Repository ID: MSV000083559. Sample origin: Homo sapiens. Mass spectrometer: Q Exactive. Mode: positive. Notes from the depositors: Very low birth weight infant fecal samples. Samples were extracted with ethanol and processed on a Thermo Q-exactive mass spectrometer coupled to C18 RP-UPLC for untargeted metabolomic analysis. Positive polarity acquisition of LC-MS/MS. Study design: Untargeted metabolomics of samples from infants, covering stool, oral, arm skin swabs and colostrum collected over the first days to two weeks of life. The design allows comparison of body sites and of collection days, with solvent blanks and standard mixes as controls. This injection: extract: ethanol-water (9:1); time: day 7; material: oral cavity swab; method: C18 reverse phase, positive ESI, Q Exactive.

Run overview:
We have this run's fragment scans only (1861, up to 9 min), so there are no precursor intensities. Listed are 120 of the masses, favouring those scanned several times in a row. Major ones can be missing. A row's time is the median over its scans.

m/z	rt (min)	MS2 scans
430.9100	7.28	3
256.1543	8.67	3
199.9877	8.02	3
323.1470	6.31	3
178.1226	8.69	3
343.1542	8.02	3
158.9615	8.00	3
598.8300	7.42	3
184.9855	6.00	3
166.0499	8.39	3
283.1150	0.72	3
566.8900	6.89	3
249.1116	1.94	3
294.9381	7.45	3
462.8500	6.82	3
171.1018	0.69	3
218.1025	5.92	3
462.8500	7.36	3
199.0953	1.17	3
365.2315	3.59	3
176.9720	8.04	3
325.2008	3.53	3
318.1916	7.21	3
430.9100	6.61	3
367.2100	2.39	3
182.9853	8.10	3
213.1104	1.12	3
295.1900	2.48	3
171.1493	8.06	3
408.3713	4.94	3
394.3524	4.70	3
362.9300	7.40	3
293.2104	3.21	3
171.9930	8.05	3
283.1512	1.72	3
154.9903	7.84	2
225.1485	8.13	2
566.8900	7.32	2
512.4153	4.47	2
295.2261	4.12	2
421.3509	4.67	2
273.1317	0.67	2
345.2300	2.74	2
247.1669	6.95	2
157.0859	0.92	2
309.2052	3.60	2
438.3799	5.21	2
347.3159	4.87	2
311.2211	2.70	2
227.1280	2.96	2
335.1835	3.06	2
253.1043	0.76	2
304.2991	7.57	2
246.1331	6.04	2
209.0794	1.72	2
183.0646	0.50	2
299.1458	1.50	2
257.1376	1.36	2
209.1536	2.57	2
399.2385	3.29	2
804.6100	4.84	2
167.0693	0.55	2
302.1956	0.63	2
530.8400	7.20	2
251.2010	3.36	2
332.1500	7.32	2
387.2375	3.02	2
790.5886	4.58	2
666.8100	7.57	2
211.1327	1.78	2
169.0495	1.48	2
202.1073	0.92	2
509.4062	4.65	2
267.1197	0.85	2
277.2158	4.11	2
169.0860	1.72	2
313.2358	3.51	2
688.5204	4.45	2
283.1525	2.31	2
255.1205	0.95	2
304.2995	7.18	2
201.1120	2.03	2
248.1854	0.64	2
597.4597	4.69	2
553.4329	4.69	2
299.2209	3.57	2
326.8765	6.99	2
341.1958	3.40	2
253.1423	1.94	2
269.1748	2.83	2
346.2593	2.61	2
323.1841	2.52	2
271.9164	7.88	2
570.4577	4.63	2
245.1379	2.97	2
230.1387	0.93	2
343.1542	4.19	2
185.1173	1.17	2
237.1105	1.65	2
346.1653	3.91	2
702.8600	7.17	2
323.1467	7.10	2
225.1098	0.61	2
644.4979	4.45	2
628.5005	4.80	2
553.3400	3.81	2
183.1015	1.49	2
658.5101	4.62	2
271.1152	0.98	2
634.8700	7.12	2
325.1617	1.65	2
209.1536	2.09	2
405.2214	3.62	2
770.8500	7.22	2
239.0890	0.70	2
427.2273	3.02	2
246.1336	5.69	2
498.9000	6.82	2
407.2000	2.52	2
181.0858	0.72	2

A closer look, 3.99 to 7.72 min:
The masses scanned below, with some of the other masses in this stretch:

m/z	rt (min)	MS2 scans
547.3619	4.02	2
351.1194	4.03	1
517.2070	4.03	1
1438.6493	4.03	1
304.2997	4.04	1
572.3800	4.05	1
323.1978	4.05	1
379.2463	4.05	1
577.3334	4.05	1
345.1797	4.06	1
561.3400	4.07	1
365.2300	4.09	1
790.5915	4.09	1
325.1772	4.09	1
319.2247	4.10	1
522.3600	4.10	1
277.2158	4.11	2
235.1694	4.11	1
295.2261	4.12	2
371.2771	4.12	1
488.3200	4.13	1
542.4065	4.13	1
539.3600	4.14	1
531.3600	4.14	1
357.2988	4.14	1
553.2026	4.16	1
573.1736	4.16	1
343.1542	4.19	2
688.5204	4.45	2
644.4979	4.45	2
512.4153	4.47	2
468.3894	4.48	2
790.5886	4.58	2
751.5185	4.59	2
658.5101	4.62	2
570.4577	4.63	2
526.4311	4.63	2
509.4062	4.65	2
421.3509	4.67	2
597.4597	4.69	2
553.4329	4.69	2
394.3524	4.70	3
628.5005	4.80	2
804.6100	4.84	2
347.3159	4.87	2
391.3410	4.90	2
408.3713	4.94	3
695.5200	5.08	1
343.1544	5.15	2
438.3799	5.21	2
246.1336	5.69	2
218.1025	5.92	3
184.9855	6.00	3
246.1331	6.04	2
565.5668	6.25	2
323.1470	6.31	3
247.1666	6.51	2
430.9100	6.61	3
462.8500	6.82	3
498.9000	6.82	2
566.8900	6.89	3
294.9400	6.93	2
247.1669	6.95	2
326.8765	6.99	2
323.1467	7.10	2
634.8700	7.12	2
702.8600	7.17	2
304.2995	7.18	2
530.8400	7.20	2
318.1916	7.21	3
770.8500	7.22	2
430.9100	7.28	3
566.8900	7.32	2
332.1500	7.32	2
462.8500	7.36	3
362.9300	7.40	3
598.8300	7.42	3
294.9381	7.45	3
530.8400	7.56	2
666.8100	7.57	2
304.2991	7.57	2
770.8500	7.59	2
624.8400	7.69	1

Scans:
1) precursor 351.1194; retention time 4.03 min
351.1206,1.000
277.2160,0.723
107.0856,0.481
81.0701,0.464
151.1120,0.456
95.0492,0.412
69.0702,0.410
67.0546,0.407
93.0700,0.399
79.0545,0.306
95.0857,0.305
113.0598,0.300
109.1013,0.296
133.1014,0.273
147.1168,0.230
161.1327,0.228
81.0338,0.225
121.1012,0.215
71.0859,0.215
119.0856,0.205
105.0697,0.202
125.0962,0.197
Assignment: C19H20NaO5+; most likely C19H20O5 as [M+Na]+. No structure assigned. This ion alone may not settle the call.
Fragment ions:
351.1206 C19H20NaO5+ (precursor)
161.1327 C12H17+
151.1120 C10H15O+
147.1168 C11H15+
133.1014 C10H13+
121.1012 C9H13+
119.0856 C9H11+
113.0598 C6H9O2+
109.1013 C8H13+
107.0856 C8H11+
105.0697 C8H9+
95.0857 C7H11+
95.0492 C6H7O+
93.0700 C7H9+
81.0701 C6H9+
81.0338 C5H5O+
79.0545 C6H7+
71.0859 C5H11+
69.0702 C5H9+
67.0546 C5H7+

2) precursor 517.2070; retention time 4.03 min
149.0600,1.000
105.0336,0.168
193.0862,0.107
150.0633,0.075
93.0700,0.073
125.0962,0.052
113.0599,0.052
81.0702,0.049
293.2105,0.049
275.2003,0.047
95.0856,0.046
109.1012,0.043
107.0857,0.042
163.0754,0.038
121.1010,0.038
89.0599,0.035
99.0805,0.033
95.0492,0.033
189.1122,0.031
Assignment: Ion formula probably C27H33O10+.
Candidates for C27H32O10 [M+H]+, with the chance of each:
O=C(CCCC(=O)OCCOCCOC(=O)c1ccccc1)OCCOCCOC(=O)c1ccccc1 (in silico) 0.11
something else 0.89
Fragment ions:
275.2003 C18H27O2+
193.0862 C11H13O3+
149.0600 C9H9O2+
113.0599 C6H9O2+
109.1012 C8H13+
107.0857 C8H11+
105.0336 C7H5O+
95.0856 C7H11+
93.0700 C7H9+
81.0702 C6H9+

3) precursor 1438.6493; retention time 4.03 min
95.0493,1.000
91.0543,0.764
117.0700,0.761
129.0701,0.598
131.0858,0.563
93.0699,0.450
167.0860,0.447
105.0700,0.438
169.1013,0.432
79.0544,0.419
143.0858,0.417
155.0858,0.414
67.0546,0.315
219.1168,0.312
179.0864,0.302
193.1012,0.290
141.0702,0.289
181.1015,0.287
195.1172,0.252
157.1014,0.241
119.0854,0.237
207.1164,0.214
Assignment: Low-mass fragments fit 169.1013 C13H13+, 157.1014 C12H13+, 155.0858 C12H11+, 143.0858 C11H11+, 141.0702 C11H9+, 131.0858 C10H11+, 129.0701 C10H9+, 119.0854 C9H11+, 117.0700 C9H9+, 105.0700 C8H9+, 93.0699 C7H9+, 91.0543 C7H7+, 79.0544 C6H7+, 67.0546 C5H7+. Commonly read as 91.0543 (benzyl or tropylium), though other structures fit. No formula scored well. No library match.

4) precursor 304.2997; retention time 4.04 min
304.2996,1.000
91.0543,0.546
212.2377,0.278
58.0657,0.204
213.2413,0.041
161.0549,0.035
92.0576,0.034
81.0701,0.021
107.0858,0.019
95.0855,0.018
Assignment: Tentatively Benzododecinium, CCCCCCCCCCCC[N+](C)(C)Cc1ccccc1 or a related isomer (C21H38N, [M]+). Class: Benzene and substituted derivatives.
Fragment ions:
304.2996 C21H38N+ (precursor)
212.2377 C14H30N+
91.0543 C7H7+
58.0657 C3H8N+

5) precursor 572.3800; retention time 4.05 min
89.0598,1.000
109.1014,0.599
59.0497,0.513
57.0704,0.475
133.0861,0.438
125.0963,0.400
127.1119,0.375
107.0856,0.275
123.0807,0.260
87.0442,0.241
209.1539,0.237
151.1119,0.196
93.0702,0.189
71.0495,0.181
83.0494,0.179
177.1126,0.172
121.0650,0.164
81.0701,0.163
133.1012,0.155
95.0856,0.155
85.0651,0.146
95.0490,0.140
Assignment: Ion formula probably C30H54NO9+. This ion alone may not settle the call.
Fragment ions:
209.1539 C13H21O2+
177.1126 C8H17O4+
151.1119 C10H15O+
133.1012 C10H13+
133.0861 C6H13O3+
127.1119 C8H15O+
121.0650 C8H9O+
109.1014 C8H13+
107.0856 C8H11+
95.0856 C7H11+
95.0490 C6H7O+
93.0702 C7H9+
89.0598 C4H9O2+
87.0442 C4H7O2+
85.0651 C5H9O+
83.0494 C5H7O+
81.0701 C6H9+
71.0495 C4H7O+
59.0497 C3H7O+
57.0704 C4H9+

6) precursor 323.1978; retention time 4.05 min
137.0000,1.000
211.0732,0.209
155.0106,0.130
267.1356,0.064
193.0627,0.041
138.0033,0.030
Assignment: [M+H]+ of C15H31O5P, probably butyl 3-dibutoxyphosphorylpropanoate, CCCCOC(=O)CCP(=O)(OCCCC)OCCCC. Class: Organic phosphonic acids and derivatives.
Candidates for C15H31O5P [M+H]+, with the chance of each:
butyl 3-dibutoxyphosphorylpropanoate, CCCCOC(=O)CCP(=O)(OCCCC)OCCCC 0.73
something else 0.27
Fragment ions:
267.1356 C11H24O5P+
211.0732 C7H16O5P+
193.0627 C7H14O4P+
155.0106 C3H8O5P+
137.0000 C3H6O4P+

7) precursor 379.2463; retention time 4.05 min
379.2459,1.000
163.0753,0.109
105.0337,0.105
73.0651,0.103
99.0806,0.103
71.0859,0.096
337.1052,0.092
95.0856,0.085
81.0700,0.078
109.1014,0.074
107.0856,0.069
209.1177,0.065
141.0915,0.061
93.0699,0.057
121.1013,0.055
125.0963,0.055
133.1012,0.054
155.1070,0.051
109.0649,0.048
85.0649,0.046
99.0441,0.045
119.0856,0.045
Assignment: Ion formula probably C22H35O5+.
Candidates for C22H34O5 [M+H]+, with the chance of each:
1,9-dideoxyforskolin, C=CC1(C)CC(=O)C2C3(C)CCCC(C)(C)C3C(O)C(OC(C)=O)C2(C)O1 0.19
CC(=O)OCC1=CC(=O)CC2C1(C)CCC(C)C2(C)CCC(C)CC(=O)O 0.04
something else 0.77
Fragment ions:
379.2459 C22H35O5+ (precursor)
209.1177 C12H17O3+
163.0753 C10H11O2+
155.1070 C9H15O2+
141.0915 C8H13O2+
133.1012 C10H13+
121.1013 C9H13+
119.0856 C9H11+
109.1014 C8H13+
109.0649 C7H9O+
107.0856 C8H11+
105.0337 C7H5O+
99.0806 C6H11O+
99.0441 C5H7O2+
95.0856 C7H11+
93.0699 C7H9+
85.0649 C5H9O+
81.0700 C6H9+
73.0651 C4H9O+
71.0859 C5H11+

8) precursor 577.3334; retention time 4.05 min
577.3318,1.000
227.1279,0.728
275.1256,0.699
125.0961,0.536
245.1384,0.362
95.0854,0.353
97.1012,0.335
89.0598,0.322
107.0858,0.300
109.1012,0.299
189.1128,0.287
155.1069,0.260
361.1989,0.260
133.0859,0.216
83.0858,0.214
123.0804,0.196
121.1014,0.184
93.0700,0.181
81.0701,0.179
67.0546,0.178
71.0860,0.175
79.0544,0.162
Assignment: C30H50NaO9+; most likely C30H50O9 as [M+Na]+. No structure assigned. A better scan would help confirm this.
Fragment ions:
577.3318 C30H50NaO9+ (precursor)
275.1256 C14H20NaO4+
245.1384 C12H21O5+
227.1279 C12H19O4+
189.1128 C9H17O4+
155.1069 C9H15O2+
133.0859 C6H13O3+
121.1014 C9H13+
109.1012 C8H13+
107.0858 C8H11+
97.1012 C7H13+
95.0854 C7H11+
93.0700 C7H9+
89.0598 C4H9O2+
83.0858 C6H11+
81.0701 C6H9+
79.0544 C6H7+
71.0860 C5H11+
67.0546 C5H7+

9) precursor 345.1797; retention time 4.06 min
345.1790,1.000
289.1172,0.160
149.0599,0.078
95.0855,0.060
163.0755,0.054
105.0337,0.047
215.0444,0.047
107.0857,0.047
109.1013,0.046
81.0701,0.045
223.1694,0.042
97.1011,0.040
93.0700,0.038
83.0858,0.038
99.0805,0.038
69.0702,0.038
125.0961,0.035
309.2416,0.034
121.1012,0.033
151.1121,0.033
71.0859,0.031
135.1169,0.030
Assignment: Elutes with scan 6, and the two masses fit one molecule, C15H31O5P, as [M+H]+ there and [M+Na]+ here. Going by this scan only: Losses from the precursor: C4H8 to 289.1172. Low-mass fragments fit 135.1169 C10H15+, 121.1012 C9H13+, 109.1013 C8H13+, 107.0857 C8H11+, 97.1011 C7H13+, 95.0855 C7H11+, 93.0700 C7H9+, 83.0858 C6H11+, 81.0701 C6H9+, 71.0859 C5H11+, 69.0702 C5H9+. Formula candidates: C19H25N2O4+ 0.19. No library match.

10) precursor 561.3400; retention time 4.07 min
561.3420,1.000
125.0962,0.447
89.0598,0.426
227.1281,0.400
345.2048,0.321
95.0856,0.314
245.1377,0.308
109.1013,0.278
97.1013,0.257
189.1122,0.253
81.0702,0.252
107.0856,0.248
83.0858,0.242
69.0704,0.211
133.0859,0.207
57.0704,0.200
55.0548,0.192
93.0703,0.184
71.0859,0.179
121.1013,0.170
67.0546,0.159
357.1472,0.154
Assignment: C30H50NaO8+; most likely C30H50O8 as [M+Na]+. No structure assigned.
Fragment ions:
561.3420 C30H50NaO8+ (precursor)
227.1281 C12H19O4+
189.1122 C9H17O4+
121.1013 C9H13+
109.1013 C8H13+
107.0856 C8H11+
97.1013 C7H13+
95.0856 C7H11+
93.0703 C7H9+
83.0858 C6H11+
81.0702 C6H9+
71.0859 C5H11+
69.0704 C5H9+
67.0546 C5H7+
57.0704 C4H9+
55.0548 C4H7+

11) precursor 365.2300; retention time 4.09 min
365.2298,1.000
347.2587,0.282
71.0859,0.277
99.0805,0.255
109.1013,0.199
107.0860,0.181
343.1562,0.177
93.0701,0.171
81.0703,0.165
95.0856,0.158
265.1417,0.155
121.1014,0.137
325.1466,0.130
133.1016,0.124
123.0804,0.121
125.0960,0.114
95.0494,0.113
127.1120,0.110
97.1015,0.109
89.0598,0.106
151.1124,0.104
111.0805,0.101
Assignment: Ion formula C21H33O5+; adduct and structure open. A better scan would help confirm this.
Fragment ions:
365.2298 C21H33O5+ (precursor)
151.1124 C10H15O+
133.1016 C10H13+
127.1120 C8H15O+
121.1014 C9H13+
111.0805 C7H11O+
109.1013 C8H13+
107.0860 C8H11+
99.0805 C6H11O+
97.1015 C7H13+
95.0856 C7H11+
95.0494 C6H7O+
93.0701 C7H9+
81.0703 C6H9+
71.0859 C5H11+

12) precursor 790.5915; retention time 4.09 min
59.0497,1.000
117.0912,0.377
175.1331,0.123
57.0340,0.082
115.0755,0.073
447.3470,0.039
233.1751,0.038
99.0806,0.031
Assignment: [M+NH4]+ of C39H80O14, probably CC(O)COC(C)COC(C)COC(C)COC(C)COC(C)COC(C)COC(C)COC(C)COC(C)COC(C)COC(C)COC(C)CO.
Candidates for C39H80O14 [M+NH4]+, with the chance of each:
CC(O)COC(C)COC(C)COC(C)COC(C)COC(C)COC(C)COC(C)COC(C)COC(C)COC(C)COC(C)COC(C)CO 0.77
something else 0.23
Fragment ions:
175.1331 C9H19O3+
117.0912 C6H13O2+
115.0755 C6H11O2+
59.0497 C3H7O+
57.0340 C3H5O+

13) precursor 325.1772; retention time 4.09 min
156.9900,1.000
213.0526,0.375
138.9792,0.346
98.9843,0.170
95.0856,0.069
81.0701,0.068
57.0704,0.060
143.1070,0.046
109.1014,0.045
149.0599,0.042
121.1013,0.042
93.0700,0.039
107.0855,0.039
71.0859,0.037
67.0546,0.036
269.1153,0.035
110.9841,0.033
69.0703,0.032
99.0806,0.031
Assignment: C14H30O6P+; most likely C14H29O6P as [M+H]+. No structure assigned. Class: Organic phosphonic acids and derivatives.
Fragment ions:
213.0526 C6H14O6P+
156.9900 C2H6O6P+
149.0599 C9H9O2+
143.1070 C8H15O2+
138.9792 C2H4O5P+
121.1013 C9H13+
109.1014 C8H13+
98.9843 H4O4P+
95.0856 C7H11+
81.0701 C6H9+
57.0704 C4H9+

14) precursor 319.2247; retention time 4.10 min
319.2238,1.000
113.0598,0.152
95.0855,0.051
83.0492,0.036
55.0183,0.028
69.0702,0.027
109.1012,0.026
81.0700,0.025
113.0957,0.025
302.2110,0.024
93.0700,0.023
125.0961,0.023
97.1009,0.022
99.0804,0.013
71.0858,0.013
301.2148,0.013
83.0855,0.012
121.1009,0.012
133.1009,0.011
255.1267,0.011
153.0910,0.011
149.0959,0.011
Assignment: Formula candidates: C20H31O3+ 0.78; C18H32NaO3+ 0.10; C15H31N2O5+ 0.10. Assuming C20H31O3+: assigned product ions: 301.2148 C20H29O2+, 153.0910 C9H13O2+, 149.0959 C10H13O+, 133.1009 C10H13+, 121.1009 C9H13+, 113.0957 C7H13O+, 113.0598 C6H9O2+, 109.1012 C8H13+, 99.0804 C6H11O+, 97.1009 C7H13+, 95.0855 C7H11+, 93.0700 C7H9+, 83.0855 C6H11+, 83.0492 C5H7O+, 81.0700 C6H9+, 71.0858 C5H11+, 69.0702 C5H9+, 55.0183 C3H3O+. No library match.

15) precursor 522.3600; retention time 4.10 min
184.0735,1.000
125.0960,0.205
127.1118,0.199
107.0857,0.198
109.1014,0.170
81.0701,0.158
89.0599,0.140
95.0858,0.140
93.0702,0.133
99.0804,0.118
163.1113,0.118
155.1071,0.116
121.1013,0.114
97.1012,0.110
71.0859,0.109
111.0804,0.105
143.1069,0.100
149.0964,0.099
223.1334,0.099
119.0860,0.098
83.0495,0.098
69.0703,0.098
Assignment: Low-mass fragments fit 121.1013 C9H13+, 119.0860 C9H11+, 109.1014 C8H13+, 107.0857 C8H11+, 97.1012 C7H13+, 95.0858 C7H11+, 93.0702 C7H9+, 89.0599 C4H9O2+, 81.0701 C6H9+, 71.0859 C5H11+, 69.0703 C5H9+. Formula candidates: C30H52NO4S+ 0.34; C33H48NO4+ 0.09. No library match.

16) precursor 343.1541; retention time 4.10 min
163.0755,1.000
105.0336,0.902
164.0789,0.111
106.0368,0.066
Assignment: [M+H]+ of C20H22O5; best candidate, uncertain: Di(propylene glycol) dibenzoate, CC(COCC(C)OC(=O)c1ccccc1)OC(=O)c1ccccc1. Class: Benzene and substituted derivatives.
Candidates for C20H22O5 [M+H]+, with the chance of each:
Di(propylene glycol) dibenzoate, CC(COCC(C)OC(=O)c1ccccc1)OC(=O)c1ccccc1 0.61
2-(2-benzoyloxypropoxy)propyl benzoate, CC(COC(=O)c1ccccc1)OCC(C)OC(=O)c1ccccc1 0.11
3-(3-benzoyloxypropoxy)propyl benzoate, O=C(OCCCOCCCOC(=O)c1ccccc1)c1ccccc1 0.10
2-(1-benzoyloxypropan-2-yloxy)propyl benzoate, CC(COC(=O)c1ccccc1)OC(C)COC(=O)c1ccccc1 0.09
something else 0.09
Fragment ions:
163.0755 C10H11O2+
105.0336 C7H5O+

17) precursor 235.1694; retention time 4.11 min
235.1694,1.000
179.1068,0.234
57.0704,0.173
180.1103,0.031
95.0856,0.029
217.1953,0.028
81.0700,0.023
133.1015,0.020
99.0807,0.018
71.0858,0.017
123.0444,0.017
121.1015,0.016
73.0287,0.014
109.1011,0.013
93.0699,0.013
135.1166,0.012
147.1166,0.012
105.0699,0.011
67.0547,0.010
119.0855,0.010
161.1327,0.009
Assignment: [M+H]+ of C15H22O2, probably 3,5-Ditert-butyl-4-hydroxybenzaldehyde, CC(C)(C)c1cc(C=O)cc(C(C)(C)C)c1O.
Candidates for C15H22O2 [M+H]+, with the chance of each:
3,5-Ditert-butyl-4-hydroxybenzaldehyde, CC(C)(C)c1cc(C=O)cc(C(C)(C)C)c1O 0.84
3,5-Di-tert-butylsalicylaldehyde, CC(C)(C)c1cc(C=O)c(O)c(C(C)(C)C)c1 0.06
something else 0.10
Fragment ions:
235.1694 C15H23O2+ (precursor)
179.1068 C11H15O2+ (piece *c1cc(C=O)cc(C(C)(C)C)c1O)
147.1166 C11H15+
135.1166 C10H15+
133.1015 C10H13+
123.0444 C7H7O2+
121.1015 C9H13+
119.0855 C9H11+
109.1011 C8H13+
105.0699 C8H9+
99.0807 C6H11O+
95.0856 C7H11+
93.0699 C7H9+
81.0700 C6H9+
73.0287 C3H5O2+
71.0858 C5H11+
67.0547 C5H7+
57.0704 C4H9+ (piece *C(C)(C)C)

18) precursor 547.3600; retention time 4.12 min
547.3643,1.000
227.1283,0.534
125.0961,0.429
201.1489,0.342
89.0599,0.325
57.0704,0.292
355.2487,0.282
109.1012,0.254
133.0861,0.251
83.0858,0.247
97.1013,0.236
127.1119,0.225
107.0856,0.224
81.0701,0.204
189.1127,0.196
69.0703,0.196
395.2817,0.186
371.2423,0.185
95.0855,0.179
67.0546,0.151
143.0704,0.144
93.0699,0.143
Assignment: C30H52NaO7+; most likely C30H52O7 as [M+Na]+. No structure assigned. A better scan would help confirm this.
Candidates for C30H52O7 [M+Na]+, with the chance of each:
CC(CO)C1CCC(C)(C2CCC(C)(C3CCC(C4(C)CCC(C5(C)CCC(C(C)(C)O)O5)O4)O3)O2)O1 0.04
CC(C)(O)C=CCC(C)(O)C1CCC(C)(C2CCC(C3(C)CCC(C(C)(O)CC=CC(C)(C)O)O3)O2)O1 0.03
CC(C)(O)C1CCC(C)(C2CCC(C)(C3CCC(C4(C)CCC(C5(C)CCC(C(C)(C)O)O5)O4)O3)O2)O1 0.03
something else 0.90
Fragment ions:
547.3643 C30H52NaO7+ (precursor)
395.2817 C23H39O5+
355.2487 C20H35O5+
227.1283 C12H19O4+
201.1489 C11H21O3+
189.1127 C9H17O4+
143.0704 C7H11O3+
127.1119 C8H15O+
109.1012 C8H13+
107.0856 C8H11+
97.1013 C7H13+
95.0855 C7H11+
93.0699 C7H9+
83.0858 C6H11+
81.0701 C6H9+
69.0703 C5H9+
67.0546 C5H7+
57.0704 C4H9+

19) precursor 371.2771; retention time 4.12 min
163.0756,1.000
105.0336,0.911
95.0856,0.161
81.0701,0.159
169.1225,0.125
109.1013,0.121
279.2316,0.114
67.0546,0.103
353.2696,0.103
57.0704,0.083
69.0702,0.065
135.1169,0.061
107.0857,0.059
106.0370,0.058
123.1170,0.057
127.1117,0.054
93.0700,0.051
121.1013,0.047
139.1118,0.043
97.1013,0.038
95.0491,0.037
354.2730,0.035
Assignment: C21H39O5+; most likely C21H38O5 as [M+H]+. No structure assigned.
Fragment ions:
353.2696 C21H37O4+
279.2316 C18H31O2+
169.1225 C10H17O2+
163.0756 C10H11O2+
139.1118 C9H15O+
135.1169 C10H15+
127.1117 C8H15O+
123.1170 C9H15+
121.1013 C9H13+
109.1013 C8H13+
107.0857 C8H11+
105.0336 C7H5O+
95.0856 C7H11+
93.0700 C7H9+
81.0701 C6H9+
69.0702 C5H9+
67.0546 C5H7+
57.0704 C4H9+

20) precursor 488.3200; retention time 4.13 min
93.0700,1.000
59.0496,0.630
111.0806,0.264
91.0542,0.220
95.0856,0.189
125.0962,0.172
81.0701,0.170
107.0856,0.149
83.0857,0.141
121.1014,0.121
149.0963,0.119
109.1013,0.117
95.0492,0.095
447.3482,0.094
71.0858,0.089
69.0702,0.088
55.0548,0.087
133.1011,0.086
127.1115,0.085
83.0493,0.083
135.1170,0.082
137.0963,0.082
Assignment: Low-mass fragments fit 135.1170 C10H15+, 133.1011 C10H13+, 121.1014 C9H13+, 109.1013 C8H13+, 107.0856 C8H11+, 95.0856 C7H11+, 93.0700 C7H9+, 91.0542 C7H7+, 83.0857 C6H11+, 81.0701 C6H9+, 71.0858 C5H11+, 69.0702 C5H9+, 59.0496 C3H7O+, 55.0548 C4H7+. Commonly read as 91.0542 (benzyl or tropylium), though other structures fit. Formula candidates: C25H46NO8+ 0.34. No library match. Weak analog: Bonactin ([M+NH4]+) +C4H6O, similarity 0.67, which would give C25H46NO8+.

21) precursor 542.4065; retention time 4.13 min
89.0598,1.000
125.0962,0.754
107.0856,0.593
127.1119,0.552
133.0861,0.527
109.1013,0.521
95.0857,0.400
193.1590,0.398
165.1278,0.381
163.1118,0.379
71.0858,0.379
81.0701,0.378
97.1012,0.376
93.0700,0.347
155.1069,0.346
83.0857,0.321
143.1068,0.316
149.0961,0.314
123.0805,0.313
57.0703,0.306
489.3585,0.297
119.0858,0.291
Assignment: C30H56NO7+; most likely C30H52O7 as [M+NH4]+. No structure assigned. A better scan would help confirm this.
Candidates for C30H52O7 [M+NH4]+, with the chance of each:
Pseudodehydrothyrsiferol, C=C(CCC(O)C1(C)CCC(C(C)(C)O)O1)C1CCC2OC(C3(C)CCC(C(C)(C)O)O3)CCC2(C)O1 0.23
CC(CO)C1CCC(C)(C2CCC(C)(C3CCC(C4(C)CCC(C5(C)CCC(C(C)(C)O)O5)O4)O3)O2)O1 0.05
something else 0.72
Fragment ions:
489.3585 C30H49O5+
193.1590 C13H21O+
165.1278 C11H17O+
163.1118 C11H15O+
155.1069 C9H15O2+
149.0961 C10H13O+
143.1068 C8H15O2+
127.1119 C8H15O+
119.0858 C9H11+
109.1013 C8H13+
107.0856 C8H11+
97.1012 C7H13+
95.0857 C7H11+
93.0700 C7H9+
83.0857 C6H11+
81.0701 C6H9+
71.0858 C5H11+
57.0703 C4H9+

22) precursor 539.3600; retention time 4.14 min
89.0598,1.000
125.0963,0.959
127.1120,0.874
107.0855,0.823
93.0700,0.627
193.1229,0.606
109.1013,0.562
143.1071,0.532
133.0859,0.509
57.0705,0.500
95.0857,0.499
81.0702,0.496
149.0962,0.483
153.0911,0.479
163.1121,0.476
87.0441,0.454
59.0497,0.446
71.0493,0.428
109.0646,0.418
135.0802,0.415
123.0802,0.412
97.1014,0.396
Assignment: Appears at about the same time as scan 10, and the two masses fit one molecule, C30H50O8, as [M+Na]+ there and [M+H]+ here. So this ion is probably C30H51O8+.
Fragment ions:
193.1229 C12H17O2+
163.1121 C11H15O+
153.0911 C9H13O2+
149.0962 C10H13O+
143.1071 C8H15O2+
135.0802 C9H11O+
127.1120 C8H15O+
109.1013 C8H13+
109.0646 C7H9O+
107.0855 C8H11+
97.1014 C7H13+
95.0857 C7H11+
93.0700 C7H9+
87.0441 C4H7O2+
81.0702 C6H9+
71.0493 C4H7O+
59.0497 C3H7O+
57.0705 C4H9+

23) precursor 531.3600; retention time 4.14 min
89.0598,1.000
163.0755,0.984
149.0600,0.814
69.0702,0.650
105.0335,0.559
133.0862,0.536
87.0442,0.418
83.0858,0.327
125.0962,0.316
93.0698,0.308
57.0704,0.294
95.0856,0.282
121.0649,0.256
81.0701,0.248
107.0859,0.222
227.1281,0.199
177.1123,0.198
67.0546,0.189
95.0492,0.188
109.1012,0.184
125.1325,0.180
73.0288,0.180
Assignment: Low-mass fragments fit 125.1325 C9H17+, 109.1012 C8H13+, 107.0859 C8H11+, 95.0856 C7H11+, 93.0698 C7H9+, 89.0598 C4H9O2+, 87.0442 C4H7O2+, 83.0858 C6H11+, 81.0701 C6H9+, 73.0288 C3H5O2+, 69.0702 C5H9+, 67.0546 C5H7+, 57.0704 C4H9+. Commonly read as 89.0598 (polyethylene glycol unit), though other structures fit. No formula scored well. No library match.

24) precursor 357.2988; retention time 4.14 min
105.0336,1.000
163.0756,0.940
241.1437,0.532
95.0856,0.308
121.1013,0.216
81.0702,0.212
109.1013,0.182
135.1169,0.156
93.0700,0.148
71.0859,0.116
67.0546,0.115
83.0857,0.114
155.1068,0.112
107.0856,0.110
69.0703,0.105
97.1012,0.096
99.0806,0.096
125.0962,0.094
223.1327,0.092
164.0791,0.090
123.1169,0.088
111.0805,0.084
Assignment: C21H41O4+; most likely C21H40O4 as [M+H]+. No structure assigned. Class: Glycerolipids.
Fragment ions:
155.1068 C9H15O2+
135.1169 C10H15+
123.1169 C9H15+
121.1013 C9H13+
111.0805 C7H11O+
109.1013 C8H13+
107.0856 C8H11+
105.0336 C7H5O+
99.0806 C6H11O+
97.1012 C7H13+
95.0856 C7H11+
93.0700 C7H9+
83.0857 C6H11+
81.0702 C6H9+
71.0859 C5H11+
69.0703 C5H9+
67.0546 C5H7+

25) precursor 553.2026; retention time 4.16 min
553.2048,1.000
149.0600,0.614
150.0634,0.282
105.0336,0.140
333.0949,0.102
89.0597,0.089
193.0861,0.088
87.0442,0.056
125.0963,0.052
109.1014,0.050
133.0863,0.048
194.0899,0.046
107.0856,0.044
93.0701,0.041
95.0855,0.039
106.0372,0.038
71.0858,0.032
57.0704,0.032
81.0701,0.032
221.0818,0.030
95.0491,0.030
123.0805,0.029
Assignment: Ion formula probably C28H34NaO10+. A better scan would help confirm this.
Fragment ions:
553.2048 C28H34NaO10+ (precursor)
221.0818 C12H13O4+
193.0861 C11H13O3+
149.0600 C9H9O2+
133.0863 C6H13O3+
109.1014 C8H13+
107.0856 C8H11+
105.0336 C7H5O+
95.0855 C7H11+
95.0491 C6H7O+
93.0701 C7H9+
89.0597 C4H9O2+
87.0442 C4H7O2+
81.0701 C6H9+
71.0858 C5H11+
57.0704 C4H9+

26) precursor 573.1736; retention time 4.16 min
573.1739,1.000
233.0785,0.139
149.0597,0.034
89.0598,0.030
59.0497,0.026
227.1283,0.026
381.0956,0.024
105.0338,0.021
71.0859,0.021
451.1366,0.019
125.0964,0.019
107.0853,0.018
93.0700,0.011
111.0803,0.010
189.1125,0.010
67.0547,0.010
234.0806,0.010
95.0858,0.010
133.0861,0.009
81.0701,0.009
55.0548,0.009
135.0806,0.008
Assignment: C30H30NaO10+; most likely C30H30O10 as [M+Na]+. No structure assigned.
Candidates for C30H30O10 [M+Na]+, with the chance of each:
O=C(OCCOCCOC(=O)c1ccccc1C(=O)OCCOCCOC(=O)c1ccccc1)c1ccccc1 (in silico) 0.22
something else 0.78
Fragment ions:
573.1739 C30H30NaO10+ (precursor)
233.0785 C11H14NaO4+
227.1283 C12H19O4+
189.1125 C9H17O4+
149.0597 C9H9O2+
135.0806 C9H11O+
133.0861 C6H13O3+
111.0803 C7H11O+
107.0853 C8H11+
105.0338 C7H5O+
95.0858 C7H11+
93.0700 C7H9+
89.0598 C4H9O2+
81.0701 C6H9+
71.0859 C5H11+
67.0547 C5H7+
59.0497 C3H7O+
55.0548 C4H7+

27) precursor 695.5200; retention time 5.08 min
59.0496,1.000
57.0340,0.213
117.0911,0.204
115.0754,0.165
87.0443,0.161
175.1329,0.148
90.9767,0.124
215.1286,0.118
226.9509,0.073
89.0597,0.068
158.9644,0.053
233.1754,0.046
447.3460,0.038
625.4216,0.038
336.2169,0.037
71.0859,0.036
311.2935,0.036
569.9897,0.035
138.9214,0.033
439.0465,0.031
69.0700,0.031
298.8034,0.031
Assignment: Low-mass fragments fit 89.0597 C4H9O2+, 87.0443 C4H7O2+, 59.0496 C3H7O+, 57.0340 C3H5O+. Formula candidates: C39H71N2O8+ 0.13. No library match.

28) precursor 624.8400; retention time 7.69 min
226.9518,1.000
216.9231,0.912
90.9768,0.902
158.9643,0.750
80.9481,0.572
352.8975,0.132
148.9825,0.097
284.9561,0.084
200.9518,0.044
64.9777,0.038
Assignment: Likely inorganic or metal-containing ion.

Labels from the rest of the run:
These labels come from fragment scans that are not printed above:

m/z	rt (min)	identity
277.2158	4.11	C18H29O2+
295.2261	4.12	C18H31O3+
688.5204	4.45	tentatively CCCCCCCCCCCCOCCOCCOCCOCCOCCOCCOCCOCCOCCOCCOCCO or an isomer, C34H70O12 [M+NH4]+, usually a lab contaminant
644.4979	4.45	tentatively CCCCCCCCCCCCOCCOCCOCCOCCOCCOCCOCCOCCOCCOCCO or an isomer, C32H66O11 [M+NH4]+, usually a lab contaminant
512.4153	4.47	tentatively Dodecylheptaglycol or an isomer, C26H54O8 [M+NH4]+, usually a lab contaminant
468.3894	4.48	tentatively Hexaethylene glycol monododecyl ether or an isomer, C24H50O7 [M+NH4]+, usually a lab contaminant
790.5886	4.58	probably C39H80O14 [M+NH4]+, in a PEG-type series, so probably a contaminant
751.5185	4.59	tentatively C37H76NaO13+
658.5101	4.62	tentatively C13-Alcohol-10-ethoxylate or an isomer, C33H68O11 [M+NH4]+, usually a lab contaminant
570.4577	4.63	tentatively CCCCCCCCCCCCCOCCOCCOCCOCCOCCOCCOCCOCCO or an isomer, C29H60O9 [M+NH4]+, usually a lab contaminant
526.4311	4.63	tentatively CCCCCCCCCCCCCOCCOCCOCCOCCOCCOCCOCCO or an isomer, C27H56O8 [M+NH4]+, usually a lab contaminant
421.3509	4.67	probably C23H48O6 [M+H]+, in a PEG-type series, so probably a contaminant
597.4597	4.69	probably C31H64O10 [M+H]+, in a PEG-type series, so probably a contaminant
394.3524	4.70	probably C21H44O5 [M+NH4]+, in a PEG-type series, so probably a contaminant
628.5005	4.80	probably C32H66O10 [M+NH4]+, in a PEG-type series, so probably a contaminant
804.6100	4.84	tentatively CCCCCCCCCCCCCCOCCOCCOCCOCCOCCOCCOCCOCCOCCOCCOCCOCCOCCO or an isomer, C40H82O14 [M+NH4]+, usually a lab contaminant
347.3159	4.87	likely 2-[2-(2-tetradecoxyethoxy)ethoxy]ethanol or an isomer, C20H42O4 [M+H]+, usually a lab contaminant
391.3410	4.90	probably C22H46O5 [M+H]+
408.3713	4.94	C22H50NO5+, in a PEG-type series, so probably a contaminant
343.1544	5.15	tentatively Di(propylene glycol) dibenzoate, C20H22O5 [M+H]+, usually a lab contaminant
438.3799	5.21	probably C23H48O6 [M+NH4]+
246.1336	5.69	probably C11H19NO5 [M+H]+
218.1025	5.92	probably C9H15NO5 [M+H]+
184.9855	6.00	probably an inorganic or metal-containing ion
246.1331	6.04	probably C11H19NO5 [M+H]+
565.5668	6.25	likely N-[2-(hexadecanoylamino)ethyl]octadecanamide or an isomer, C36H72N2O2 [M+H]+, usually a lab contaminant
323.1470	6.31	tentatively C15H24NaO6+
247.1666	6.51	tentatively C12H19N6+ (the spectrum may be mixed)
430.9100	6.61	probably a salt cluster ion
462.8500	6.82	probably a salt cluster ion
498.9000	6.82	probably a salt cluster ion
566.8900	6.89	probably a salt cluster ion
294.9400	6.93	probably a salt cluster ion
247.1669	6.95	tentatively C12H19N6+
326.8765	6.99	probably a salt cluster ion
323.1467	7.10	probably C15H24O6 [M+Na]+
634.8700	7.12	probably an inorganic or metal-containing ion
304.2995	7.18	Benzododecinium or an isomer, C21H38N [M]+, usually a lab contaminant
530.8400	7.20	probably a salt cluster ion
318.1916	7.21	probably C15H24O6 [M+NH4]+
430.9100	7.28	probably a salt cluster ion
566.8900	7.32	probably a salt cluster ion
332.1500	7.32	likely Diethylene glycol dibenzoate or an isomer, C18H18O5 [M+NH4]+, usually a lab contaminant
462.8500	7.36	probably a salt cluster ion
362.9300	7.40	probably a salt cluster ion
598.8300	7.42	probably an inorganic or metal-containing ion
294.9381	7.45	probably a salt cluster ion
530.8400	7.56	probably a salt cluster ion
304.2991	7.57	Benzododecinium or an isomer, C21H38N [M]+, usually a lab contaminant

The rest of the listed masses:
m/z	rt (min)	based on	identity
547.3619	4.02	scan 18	probably C30H52O7 [M+Na]+
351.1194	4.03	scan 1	probably C19H20O5 [M+Na]+
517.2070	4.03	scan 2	tentatively C27H33O10+
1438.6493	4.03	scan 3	unlabelled
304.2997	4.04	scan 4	tentatively Benzododecinium or an isomer, C21H38N [M]+, usually a lab contaminant
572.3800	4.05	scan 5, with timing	probably [M+NH4]+ of the molecule that gives 577.3334 (C30H50O9)
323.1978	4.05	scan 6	likely butyl 3-dibutoxyphosphorylpropanoate, C15H31O5P [M+H]+, usually a lab contaminant
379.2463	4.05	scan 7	tentatively C22H35O5+
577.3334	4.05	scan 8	probably C30H50O9 [M+Na]+
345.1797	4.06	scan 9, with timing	probably [M+Na]+ of the molecule that gives 323.1978 (likely butyl 3-dibutoxyphosphorylpropanoate), usually a lab contaminant
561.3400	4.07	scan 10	probably C30H50O8 [M+Na]+
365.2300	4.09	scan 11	probably C21H33O5+
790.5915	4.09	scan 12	likely CC(O)COC(C)COC(C)COC(C)COC(C)COC(C)COC(C)COC(C)COC(C)COC(C)COC(C)COC(C)COC(C)CO, C39H80O14 [M+NH4]+, usually a lab contaminant
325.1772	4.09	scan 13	probably C14H29O6P [M+H]+
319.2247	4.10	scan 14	unlabelled
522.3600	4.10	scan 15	unlabelled
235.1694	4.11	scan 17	likely 3,5-Ditert-butyl-4-hydroxybenzaldehyde, C15H22O2 [M+H]+, usually a lab contaminant
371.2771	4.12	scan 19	probably C21H38O5 [M+H]+
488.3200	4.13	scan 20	unlabelled
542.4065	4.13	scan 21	probably C30H52O7 [M+NH4]+
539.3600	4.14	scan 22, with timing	probably [M+H]+ of the molecule that gives 561.3400 (C30H50O8)
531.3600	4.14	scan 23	unlabelled
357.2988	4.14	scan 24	probably C21H40O4 [M+H]+
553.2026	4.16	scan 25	tentatively C28H34NaO10+
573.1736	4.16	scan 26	probably C30H30O10 [M+Na]+
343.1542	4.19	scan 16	tentatively Di(propylene glycol) dibenzoate, C20H22O5 [M+H]+, usually a lab contaminant
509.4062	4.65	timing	probably [M+H]+ of the molecule that gives 526.4311 (tentatively CCCCCCCCCCCCCOCCOCCOCCOCCOCCOCCOCCO or an isomer), usually a lab contaminant
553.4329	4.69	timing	probably [M+H]+ of the molecule that gives 570.4577 (tentatively CCCCCCCCCCCCCOCCOCCOCCOCCOCCOCCOCCOCCO or an isomer), usually a lab contaminant
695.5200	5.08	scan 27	unlabelled
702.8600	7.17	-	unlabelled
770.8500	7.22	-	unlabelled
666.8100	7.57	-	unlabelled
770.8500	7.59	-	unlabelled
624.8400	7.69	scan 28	probably an inorganic or metal-containing ion

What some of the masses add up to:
- At 4.05 min, 2 masses probably come from one molecule, likely butyl 3-dibutoxyphosphorylpropanoate (C15H31O5P), usually a lab contaminant: 323.1978 [M+H]+ and 345.1797 [M+Na]+.
- At 4.05 min, 2 masses probably come from one molecule, C30H50O9: 577.3334 [M+Na]+ and 572.3800 [M+NH4]+.
- At 4.07 min, 2 masses probably come from one molecule, C30H50O8: 561.3400 [M+Na]+ and 539.3600 [M+H]+.
- At 4.63 min, 2 masses probably come from one molecule, tentatively CCCCCCCCCCCCCOCCOCCOCCOCCOCCOCCOCCOCCO or an isomer (C29H60O9), usually a lab contaminant: 570.4577 [M+NH4]+ and 553.4329 [M+H]+.
- At 4.63 min, 2 masses probably come from one molecule, tentatively CCCCCCCCCCCCCOCCOCCOCCOCCOCCOCCOCCO or an isomer (C27H56O8), usually a lab contaminant: 526.4311 [M+NH4]+ and 509.4062 [M+H]+.